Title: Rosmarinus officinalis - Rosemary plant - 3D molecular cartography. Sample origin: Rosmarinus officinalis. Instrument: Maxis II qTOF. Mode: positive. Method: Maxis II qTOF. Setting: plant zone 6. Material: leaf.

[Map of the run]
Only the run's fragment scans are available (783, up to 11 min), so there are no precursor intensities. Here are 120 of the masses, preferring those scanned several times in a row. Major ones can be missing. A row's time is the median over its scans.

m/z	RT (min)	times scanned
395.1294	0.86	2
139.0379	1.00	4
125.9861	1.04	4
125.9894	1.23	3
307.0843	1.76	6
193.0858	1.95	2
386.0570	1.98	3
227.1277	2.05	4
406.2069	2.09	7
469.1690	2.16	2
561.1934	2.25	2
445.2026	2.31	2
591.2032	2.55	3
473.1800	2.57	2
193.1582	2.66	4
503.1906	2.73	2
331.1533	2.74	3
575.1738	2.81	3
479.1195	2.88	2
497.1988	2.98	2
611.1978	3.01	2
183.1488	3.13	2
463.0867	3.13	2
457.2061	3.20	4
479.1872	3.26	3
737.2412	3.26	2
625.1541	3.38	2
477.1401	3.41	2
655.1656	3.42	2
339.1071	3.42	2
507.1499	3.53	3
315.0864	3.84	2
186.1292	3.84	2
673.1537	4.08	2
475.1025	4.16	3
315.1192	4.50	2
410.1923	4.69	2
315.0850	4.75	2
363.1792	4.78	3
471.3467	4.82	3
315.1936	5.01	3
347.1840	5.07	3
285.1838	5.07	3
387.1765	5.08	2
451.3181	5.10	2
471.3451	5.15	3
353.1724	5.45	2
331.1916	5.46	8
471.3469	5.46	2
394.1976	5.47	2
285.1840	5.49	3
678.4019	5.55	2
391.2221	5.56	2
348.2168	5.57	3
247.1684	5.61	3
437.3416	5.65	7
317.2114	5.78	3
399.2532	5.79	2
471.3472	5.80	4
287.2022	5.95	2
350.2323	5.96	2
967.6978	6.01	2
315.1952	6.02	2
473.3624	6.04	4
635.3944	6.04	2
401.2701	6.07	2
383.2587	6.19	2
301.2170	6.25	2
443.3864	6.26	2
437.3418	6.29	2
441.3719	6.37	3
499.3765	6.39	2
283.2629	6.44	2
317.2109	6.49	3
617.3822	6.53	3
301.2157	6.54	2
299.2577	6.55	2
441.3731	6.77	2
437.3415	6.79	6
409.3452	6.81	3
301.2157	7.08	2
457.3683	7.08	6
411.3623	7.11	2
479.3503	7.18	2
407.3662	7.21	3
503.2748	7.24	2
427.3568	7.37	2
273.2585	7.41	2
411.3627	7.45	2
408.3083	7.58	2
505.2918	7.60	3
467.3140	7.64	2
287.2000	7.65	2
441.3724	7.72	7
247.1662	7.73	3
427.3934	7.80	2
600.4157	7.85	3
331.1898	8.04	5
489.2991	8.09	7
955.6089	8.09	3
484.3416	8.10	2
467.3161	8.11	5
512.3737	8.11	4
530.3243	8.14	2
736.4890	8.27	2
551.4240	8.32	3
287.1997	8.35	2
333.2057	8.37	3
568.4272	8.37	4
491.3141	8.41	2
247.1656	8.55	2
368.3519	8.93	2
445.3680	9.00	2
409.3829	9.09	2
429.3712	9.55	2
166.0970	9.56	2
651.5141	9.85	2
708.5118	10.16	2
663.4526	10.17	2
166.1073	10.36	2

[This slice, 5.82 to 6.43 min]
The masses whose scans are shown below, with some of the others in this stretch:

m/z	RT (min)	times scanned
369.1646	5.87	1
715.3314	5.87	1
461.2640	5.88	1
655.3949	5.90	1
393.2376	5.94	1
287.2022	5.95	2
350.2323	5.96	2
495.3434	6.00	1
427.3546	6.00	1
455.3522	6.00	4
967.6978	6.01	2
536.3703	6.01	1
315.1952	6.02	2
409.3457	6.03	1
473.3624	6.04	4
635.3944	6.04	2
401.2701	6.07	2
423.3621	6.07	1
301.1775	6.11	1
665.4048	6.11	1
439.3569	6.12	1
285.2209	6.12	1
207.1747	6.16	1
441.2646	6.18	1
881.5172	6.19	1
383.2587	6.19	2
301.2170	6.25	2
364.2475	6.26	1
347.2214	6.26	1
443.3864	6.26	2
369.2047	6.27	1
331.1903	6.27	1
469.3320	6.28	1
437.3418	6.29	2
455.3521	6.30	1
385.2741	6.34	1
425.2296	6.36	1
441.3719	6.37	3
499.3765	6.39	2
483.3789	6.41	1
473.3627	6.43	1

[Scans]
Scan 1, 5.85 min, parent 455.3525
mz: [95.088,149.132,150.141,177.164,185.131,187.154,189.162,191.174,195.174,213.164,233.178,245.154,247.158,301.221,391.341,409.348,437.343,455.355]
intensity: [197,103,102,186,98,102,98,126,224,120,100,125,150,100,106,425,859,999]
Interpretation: Composition C30H47O3+; not identified further.
Peaks:
  m/z 149.132 C11H17+
  m/z 177.164 C13H21+
  m/z 185.131 C14H17+
  m/z 195.174 C13H23O+
  m/z 213.164 C16H21+
  m/z 245.154 C16H21O2+
  m/z 409.348 C29H45O+ (loss of CH2O2)
  m/z 437.343 C30H45O2+ (loss of H2O)
  m/z 455.355 precursor
Candidates for C30H46O3 [M+H]+, with the chance of each:
  14% Betulonic acid, C=C(C)C1CCC2(C(=O)O)CCC3(C)C(CCC4C5(C)CCC(=O)C(C)(C)C5CCC43C)C12
  86% not listed

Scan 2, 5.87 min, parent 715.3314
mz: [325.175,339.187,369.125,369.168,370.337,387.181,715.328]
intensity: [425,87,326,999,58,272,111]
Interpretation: Formula candidates: C31H56O16P+, score 0.10.

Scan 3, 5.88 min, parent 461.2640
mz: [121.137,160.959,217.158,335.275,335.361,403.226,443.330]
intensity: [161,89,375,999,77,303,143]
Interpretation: Best ion formula, uncertain: C23H42O7P+. This scan alone may not settle the call. Some main peaks are unassigned, so the spectrum may be mixed.

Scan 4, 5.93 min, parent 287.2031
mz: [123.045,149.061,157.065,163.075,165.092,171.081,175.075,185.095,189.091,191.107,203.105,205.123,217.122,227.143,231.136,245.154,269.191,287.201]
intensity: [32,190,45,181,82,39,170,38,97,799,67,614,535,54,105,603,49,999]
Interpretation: Composition C19H27O2+; not identified further. Likely class: Prenol lipids.
Peaks:
  m/z 157.065 C11H9O+
  m/z 163.075 C10H11O2+
  m/z 171.081 C12H11O+
  m/z 175.075 C11H11O2+
  m/z 185.095 C13H13O+
  m/z 189.091 C12H13O2+ (loss of C7H14)
  m/z 191.107 C12H15O2+ (loss of C7H12)
  m/z 203.105 C13H15O2+ (loss of C6H12)
  m/z 205.123 C13H17O2+ (loss of C6H10)
  m/z 217.122 C14H17O2+ (loss of C5H10)
  m/z 227.143 C16H19O+ (loss of C3H8O)
  m/z 231.136 C15H19O2+ (loss of C4H8)
  m/z 245.154 C16H21O2+ (loss of C3H6)
  m/z 269.191 C19H25O+ (loss of H2O)
  m/z 287.201 precursor

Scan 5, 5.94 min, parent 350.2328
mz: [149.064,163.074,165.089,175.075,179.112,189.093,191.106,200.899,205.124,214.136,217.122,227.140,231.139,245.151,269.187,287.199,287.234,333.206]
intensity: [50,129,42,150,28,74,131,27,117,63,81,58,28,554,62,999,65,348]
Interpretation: Composition C20H32NO4+; not identified further. This ion alone may not settle the call.
Peaks:
  m/z 175.075 C11H11O2+
  m/z 191.106 C12H15O2+
  m/z 217.122 C14H17O2+
  m/z 287.199 C19H27O2+ (loss of CH5NO2)
  m/z 333.206 C20H29O4+ (loss of NH3)

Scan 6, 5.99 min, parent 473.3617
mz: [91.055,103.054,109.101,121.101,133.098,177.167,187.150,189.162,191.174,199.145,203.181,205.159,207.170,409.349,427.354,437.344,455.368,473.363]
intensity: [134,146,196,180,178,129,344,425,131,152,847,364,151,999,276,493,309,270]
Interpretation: Composition C30H49O4+; not identified further. This scan alone may not settle the call.

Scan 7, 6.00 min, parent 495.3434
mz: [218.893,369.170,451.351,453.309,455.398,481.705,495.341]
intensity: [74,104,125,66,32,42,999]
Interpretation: C30H48NaO4+; most likely C30H48O4 as [M+Na]+. No structure assigned.

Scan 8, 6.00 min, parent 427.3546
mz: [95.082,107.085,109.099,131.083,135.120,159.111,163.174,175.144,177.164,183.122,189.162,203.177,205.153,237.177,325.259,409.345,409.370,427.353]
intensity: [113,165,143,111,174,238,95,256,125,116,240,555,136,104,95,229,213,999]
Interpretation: Best ion formula, uncertain: C29H47O2+. This scan alone may not settle the call. Some main peaks are unassigned, so the spectrum may be mixed.

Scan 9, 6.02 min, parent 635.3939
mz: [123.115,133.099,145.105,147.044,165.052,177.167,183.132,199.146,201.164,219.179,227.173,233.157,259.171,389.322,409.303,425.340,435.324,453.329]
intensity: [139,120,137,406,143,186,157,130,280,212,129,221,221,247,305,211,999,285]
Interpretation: Best ion formula, uncertain: C39H55O7+. This scan alone may not settle the call. Some main peaks are unassigned, so the spectrum may be mixed.

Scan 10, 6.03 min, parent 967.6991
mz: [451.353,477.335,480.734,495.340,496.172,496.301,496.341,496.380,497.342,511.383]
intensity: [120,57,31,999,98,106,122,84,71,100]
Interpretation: Elutes with scan 7, and the two masses fit one molecule, C30H48O4, as [M+Na]+ there and [2M+Na]+ here. The ion is then C60H96NaO8+.
Peaks:
  m/z 451.353 C29H48NaO2+
  m/z 495.340 C30H48NaO4+
  m/z 496.341 C28H48O7+•

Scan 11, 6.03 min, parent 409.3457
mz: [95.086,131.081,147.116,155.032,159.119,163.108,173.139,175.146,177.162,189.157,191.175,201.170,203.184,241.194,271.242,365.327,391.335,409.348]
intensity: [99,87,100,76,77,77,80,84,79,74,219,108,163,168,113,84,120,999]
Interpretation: Best ion formula, uncertain: C29H45O+. This scan alone may not settle the call.

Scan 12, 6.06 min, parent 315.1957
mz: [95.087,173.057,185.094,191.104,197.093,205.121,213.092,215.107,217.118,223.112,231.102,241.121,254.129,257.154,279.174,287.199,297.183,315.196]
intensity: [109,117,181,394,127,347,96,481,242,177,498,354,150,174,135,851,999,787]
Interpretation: Composition C20H27O3+; not identified further.
Peaks:
  m/z 205.121 C13H17O2+
  m/z 215.107 C14H15O2+
  m/z 231.102 C14H15O3+ (loss of C6H12)
  m/z 241.121 C16H17O2+ (loss of C4H10O)
  m/z 254.129 C17H18O2+•
  m/z 257.154 C17H21O2+ (loss of C3H6O)
  m/z 279.174 C20H23O+ (loss of 2 H2O)
  m/z 287.199 C19H27O2+ (loss of CO)
  m/z 297.183 C20H25O2+ (loss of H2O)
  m/z 315.196 precursor

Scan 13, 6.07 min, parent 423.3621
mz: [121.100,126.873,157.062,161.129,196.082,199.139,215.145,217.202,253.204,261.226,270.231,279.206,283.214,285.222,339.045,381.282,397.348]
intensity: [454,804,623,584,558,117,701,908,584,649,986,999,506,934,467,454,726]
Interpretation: Best ion formula, uncertain: C30H47O+. This scan alone may not settle the call.

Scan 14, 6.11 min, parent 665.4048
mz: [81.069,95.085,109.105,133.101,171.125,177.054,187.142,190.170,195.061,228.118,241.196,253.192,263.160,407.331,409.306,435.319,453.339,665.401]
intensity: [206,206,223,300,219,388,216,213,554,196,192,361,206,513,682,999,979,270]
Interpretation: Best ion formula, uncertain: C40H57O8+. Some main peaks are unassigned, so the spectrum may be mixed.

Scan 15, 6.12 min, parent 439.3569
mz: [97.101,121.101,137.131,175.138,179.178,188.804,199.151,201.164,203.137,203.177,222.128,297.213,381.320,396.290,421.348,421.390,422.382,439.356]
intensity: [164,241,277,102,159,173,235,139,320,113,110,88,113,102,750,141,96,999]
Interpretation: Composition C30H47O2+; not identified further.

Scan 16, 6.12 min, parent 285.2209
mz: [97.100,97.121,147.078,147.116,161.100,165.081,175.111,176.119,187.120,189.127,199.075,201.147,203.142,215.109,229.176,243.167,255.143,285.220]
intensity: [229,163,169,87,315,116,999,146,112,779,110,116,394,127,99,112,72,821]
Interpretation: Composition C20H29O+; not identified further.
Peaks:
  m/z 97.100 C7H13+
  m/z 147.116 C11H15+
  m/z 175.111 C12H15O+
  m/z 176.119 C12H16O+•
  m/z 189.127 C13H17O+ (loss of C7H12)
  m/z 203.142 C14H19O+ (loss of C6H10)
  m/z 285.220 precursor

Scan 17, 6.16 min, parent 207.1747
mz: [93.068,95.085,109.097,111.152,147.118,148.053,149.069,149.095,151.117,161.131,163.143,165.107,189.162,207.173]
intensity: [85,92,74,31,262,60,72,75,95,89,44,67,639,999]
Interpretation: C14H23O+; most likely C14H22O as [M+H]+. No structure assigned.
Peaks:
  m/z 95.085 C7H11+
  m/z 149.095 C10H13O+ (loss of C4H10)
  m/z 189.162 C14H21+ (loss of H2O)
  m/z 207.173 precursor

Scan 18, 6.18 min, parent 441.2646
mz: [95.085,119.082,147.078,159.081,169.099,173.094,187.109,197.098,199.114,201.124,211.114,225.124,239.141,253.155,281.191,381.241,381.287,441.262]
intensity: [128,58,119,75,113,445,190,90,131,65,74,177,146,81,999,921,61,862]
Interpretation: Best ion formula, uncertain: C27H37O5+. This scan alone may not settle the call.
Peaks:
  m/z 95.085 C7H11+
  m/z 159.081 C11H11O+
  m/z 281.191 C20H25O+
  m/z 381.241 C25H33O3+ (loss of C2H4O2)
  m/z 441.262 precursor

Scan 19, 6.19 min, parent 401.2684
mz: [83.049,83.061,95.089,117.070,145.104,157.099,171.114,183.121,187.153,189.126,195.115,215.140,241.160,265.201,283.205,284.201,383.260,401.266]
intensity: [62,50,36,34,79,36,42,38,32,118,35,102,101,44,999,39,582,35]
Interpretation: Best ion formula, uncertain: C25H37O4+. This scan alone may not settle the call.
Peaks:
  m/z 83.049 C5H7O+
  m/z 283.205 C20H27O+
  m/z 401.266 precursor

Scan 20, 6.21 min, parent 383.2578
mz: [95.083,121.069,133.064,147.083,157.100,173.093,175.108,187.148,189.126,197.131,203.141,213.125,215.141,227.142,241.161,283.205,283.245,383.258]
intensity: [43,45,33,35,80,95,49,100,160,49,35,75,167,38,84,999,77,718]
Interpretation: Best ion formula, uncertain: C25H35O3+. This ion alone may not settle the call.
Peaks:
  m/z 157.100 C12H13+
  m/z 187.148 C14H19+
  m/z 189.126 C13H17O+
  m/z 197.131 C15H17+
  m/z 283.205 C20H27O+
  m/z 383.258 precursor

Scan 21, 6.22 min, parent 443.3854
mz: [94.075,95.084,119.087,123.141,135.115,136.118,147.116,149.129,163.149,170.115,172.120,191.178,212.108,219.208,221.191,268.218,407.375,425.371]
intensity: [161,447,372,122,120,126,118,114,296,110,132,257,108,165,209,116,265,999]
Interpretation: Small ions: 163.149 C12H19+, 147.116 C11H15+.

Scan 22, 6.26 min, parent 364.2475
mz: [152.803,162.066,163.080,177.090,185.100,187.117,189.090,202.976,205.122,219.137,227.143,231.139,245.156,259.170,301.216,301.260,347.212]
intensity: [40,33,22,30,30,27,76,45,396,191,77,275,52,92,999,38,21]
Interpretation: C21H34NO4+; most likely C21H30O4 as [M+NH4]+. No structure assigned. Likely class: Prenol lipids.
Peaks:
  m/z 189.090 C12H13O2+
  m/z 205.122 C13H17O2+
  m/z 219.137 C14H19O2+
  m/z 231.139 C15H19O2+
  m/z 259.170 C17H23O2+
  m/z 301.216 C20H29O2+ (loss of CH5NO2)
Candidates for C21H30O4 [M+NH4]+, with the chance of each:
  23% COC(=O)C12CCCC(C)(C)C1CCc1cc(C(C)C)c(O)c(O)c12
  16% COc1c(C(C)C)cc2c(c1O)C1(C(=O)O)CCCC(C)(C)C1CC2
  13% COc1c(O)c(C(C)C)cc2c1C1(C(=O)O)CCCC(C)(C)C1CC2
  10% 12-Hydroxy-11-methoxy-8,11,13-abietatrien-20-oic acid, CCCc1cc2c(c(OC)c1O)C1(C(=O)O)CCCC(C)(C)C1CC2
  8% CC(C)c1cc2c(c(O)c1O)C1(C(=O)O)CCCC(C)(C)C1(C)CC2
  30% not listed

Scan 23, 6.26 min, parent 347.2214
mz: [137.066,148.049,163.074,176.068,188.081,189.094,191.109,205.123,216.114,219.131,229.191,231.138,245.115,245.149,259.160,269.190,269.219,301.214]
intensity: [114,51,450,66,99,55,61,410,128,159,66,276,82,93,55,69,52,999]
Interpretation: Comes out with scan 22, and the two masses fit one molecule, C21H30O4, as [M+NH4]+ there and [M+H]+ here. That would make the ion C21H31O4+.
Peaks:
  m/z 163.074 C10H11O2+
  m/z 205.123 C13H17O2+
  m/z 216.114 C14H16O2+•
  m/z 231.138 C15H19O2+
  m/z 269.190 C19H25O+ (loss of C2H6O3)
  m/z 301.214 C20H29O2+ (loss of CH2O2)
Candidates for C21H30O4 [M+H]+, with the chance of each:
  20% COc1c(C(C)C)cc2c(c1O)C1(C(=O)O)CCCC(C)(C)C1CC2
  8% 12-Hydroxy-11-methoxy-8,11,13-abietatrien-20-oic acid, CCCc1cc2c(c(OC)c1O)C1(C(=O)O)CCCC(C)(C)C1CC2
  6% COc1c(O)c(C(C)C)cc2c1C1(C(=O)O)CCCC(C)(C)C1CC2
  3% COc1c(C(C)C)cc2c(c1O)C1(C)CCCC(C)(C(=O)O)C1CC2
  63% not listed

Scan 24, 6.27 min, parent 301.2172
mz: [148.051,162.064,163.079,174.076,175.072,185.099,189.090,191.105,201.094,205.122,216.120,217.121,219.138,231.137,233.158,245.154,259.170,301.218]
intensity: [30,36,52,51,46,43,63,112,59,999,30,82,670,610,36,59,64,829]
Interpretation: Composition C20H29O2+; not identified further.
Peaks:
  m/z 189.090 C12H13O2+
  m/z 205.122 C13H17O2+ (loss of C7H12)
  m/z 217.121 C14H17O2+ (loss of C6H12)
  m/z 219.138 C14H19O2+ (loss of C6H10)
  m/z 231.137 C15H19O2+ (loss of C5H10)
  m/z 245.154 C16H21O2+ (loss of C4H8)
  m/z 259.170 C17H23O2+ (loss of C3H6)
  m/z 301.218 precursor
Candidates for C20H28O2 [M+H]+, with the chance of each:
  9% C=C(C)c1cc2c(c(OC)c1O)C1(C)CCCC(C)(C)C1C2
  3% COc1c(C(C)C)cc2c(c1O)C1=C(CC2)C(C)(C)CCC1 (in silico)
  88% not listed

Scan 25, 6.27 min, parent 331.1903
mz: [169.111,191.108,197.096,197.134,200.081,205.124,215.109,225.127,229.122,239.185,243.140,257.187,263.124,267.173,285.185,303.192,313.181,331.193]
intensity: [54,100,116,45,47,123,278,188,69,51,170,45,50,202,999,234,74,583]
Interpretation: Losses from the precursor: CH2O2 to 285.185, CH2O2 + H2O to 267.173.

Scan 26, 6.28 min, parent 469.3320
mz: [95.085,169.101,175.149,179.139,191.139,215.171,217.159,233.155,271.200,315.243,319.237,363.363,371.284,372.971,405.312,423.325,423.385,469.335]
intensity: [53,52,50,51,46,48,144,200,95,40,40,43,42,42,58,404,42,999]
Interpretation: Losses from the precursor: CH2O2 to 423.325. Small ions: 169.101 C13H13+, 95.085 C7H11+.

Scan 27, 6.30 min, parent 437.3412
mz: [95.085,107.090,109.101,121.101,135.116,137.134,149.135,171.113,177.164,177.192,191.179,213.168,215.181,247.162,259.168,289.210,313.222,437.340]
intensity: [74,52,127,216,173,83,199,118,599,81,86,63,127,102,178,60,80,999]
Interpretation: Composition C30H45O2+; not identified further. Likely class: Prenol lipids.
Peaks:
  m/z 95.085 C7H11+
  m/z 109.101 C8H13+
  m/z 121.101 C9H13+
  m/z 135.116 C10H15+
  m/z 177.164 C13H21+
  m/z 191.179 C14H23+
  m/z 259.168 C17H23O2+
  m/z 437.340 precursor
Candidates for C30H46O3 [M+H-H2O]+, with the chance of each:
  20% Betulonic acid, C=C(C)C1CCC2(C(=O)O)CCC3(C)C(CCC4C5(C)CCC(=O)C(C)(C)C5CCC43C)C12
  80% not listed

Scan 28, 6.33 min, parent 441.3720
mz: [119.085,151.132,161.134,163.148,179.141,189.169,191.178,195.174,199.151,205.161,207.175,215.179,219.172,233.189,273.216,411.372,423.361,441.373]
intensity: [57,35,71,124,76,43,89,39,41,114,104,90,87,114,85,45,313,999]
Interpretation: Composition C30H49O2+; not identified further. Likely class: Prenol lipids.
Peaks:
  m/z 119.085 C9H11+
  m/z 163.148 C12H19+
  m/z 195.174 C13H23O+
  m/z 207.175 C14H23O+
  m/z 215.179 C16H23+
  m/z 233.189 C16H25O+
  m/z 423.361 C30H47O+ (loss of H2O)
  m/z 441.373 precursor
Candidates, with the chance of each:
  10% Protopanaxatriol, CC(C)=CCCC(C)(O)C1CCC2(C)C1C(O)CC1C3(C)CCC(O)C(C)(C)C3C(O)CC12C as [M+H-2H2O]+
  5% CC1(C=O)CCC2(C)CCC3(C)C(=CCC4C5(C)CCC(O)C(C)(C)C5CCC43C)C2C1 as [M+H]+
  4% CC(C)=CCCC(C)(O)C1CCC2(C)C1C(O)CC1C3(C)CCC(=O)C(C)(C)C3CCC12C as [M+H-H2O]+
  81% not listed

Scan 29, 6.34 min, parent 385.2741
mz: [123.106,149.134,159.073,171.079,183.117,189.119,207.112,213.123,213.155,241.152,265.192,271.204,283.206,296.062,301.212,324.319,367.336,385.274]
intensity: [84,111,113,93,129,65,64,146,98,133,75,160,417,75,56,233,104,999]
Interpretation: Best ion formula, uncertain: C25H37O3+.

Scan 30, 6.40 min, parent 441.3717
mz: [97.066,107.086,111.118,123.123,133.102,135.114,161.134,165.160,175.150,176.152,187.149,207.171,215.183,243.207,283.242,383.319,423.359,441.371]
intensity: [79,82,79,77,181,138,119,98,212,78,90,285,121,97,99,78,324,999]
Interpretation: Composition C30H49O2+; not identified further.

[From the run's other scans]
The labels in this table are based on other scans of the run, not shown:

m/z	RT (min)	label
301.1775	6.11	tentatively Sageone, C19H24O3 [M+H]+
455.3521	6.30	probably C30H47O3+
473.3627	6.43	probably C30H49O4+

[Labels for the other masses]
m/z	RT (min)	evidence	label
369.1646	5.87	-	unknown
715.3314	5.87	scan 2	unknown
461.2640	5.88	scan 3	tentatively C23H42O7P+ (the spectrum may be mixed)
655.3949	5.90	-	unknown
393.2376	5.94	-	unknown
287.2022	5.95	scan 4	C19H27O2+
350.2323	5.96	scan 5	probably C20H32NO4+
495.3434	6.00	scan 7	probably C30H48O4 [M+Na]+
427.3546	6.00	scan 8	tentatively C29H47O2+ (the spectrum may be mixed)
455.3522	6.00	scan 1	C30H47O3+
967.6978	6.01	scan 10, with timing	probably [2M+Na]+ of the molecule that gives 495.3434 (C30H48O4)
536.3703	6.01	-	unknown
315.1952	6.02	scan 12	C20H27O3+
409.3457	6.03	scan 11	tentatively C29H45O+
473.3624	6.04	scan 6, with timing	probably [M+H]+ of the molecule that gives 495.3434 (C30H48O4)
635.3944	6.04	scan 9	tentatively C39H55O7+ (the spectrum may be mixed)
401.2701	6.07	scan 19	tentatively C25H37O4+
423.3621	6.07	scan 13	tentatively C30H47O+
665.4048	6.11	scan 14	tentatively C40H57O8+ (the spectrum may be mixed)
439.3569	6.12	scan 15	probably C30H47O2+
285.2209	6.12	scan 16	C20H29O+
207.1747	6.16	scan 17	probably C14H22O [M+H]+
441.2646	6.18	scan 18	tentatively C27H37O5+
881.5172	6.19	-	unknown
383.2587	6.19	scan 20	tentatively C25H35O3+
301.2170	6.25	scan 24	C20H29O2+
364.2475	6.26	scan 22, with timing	probably [M+NH4]+ of the molecule that gives 347.2214 (C21H30O4)
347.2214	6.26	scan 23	probably C21H30O4 [M+H]+
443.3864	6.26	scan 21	unknown
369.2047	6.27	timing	probably [M+Na]+ of the molecule that gives 347.2214 (C21H30O4)
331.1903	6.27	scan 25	unknown
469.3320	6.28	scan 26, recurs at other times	unknown (perhaps background, or a peak's tail)
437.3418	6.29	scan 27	C30H45O2+
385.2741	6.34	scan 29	tentatively C25H37O3+
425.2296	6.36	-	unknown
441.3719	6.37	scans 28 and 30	C30H49O2+
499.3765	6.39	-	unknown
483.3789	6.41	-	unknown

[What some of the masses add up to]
- At 6.00 min, 3 masses probably come from one molecule, C30H48O4: 495.3434 [M+Na]+, 473.3624 [M+H]+ and 967.6978 [2M+Na]+.
- At 6.26 min, 3 masses probably come from one molecule, C21H30O4: 347.2214 [M+H]+, 369.2047 [M+Na]+ and 364.2475 [M+NH4]+.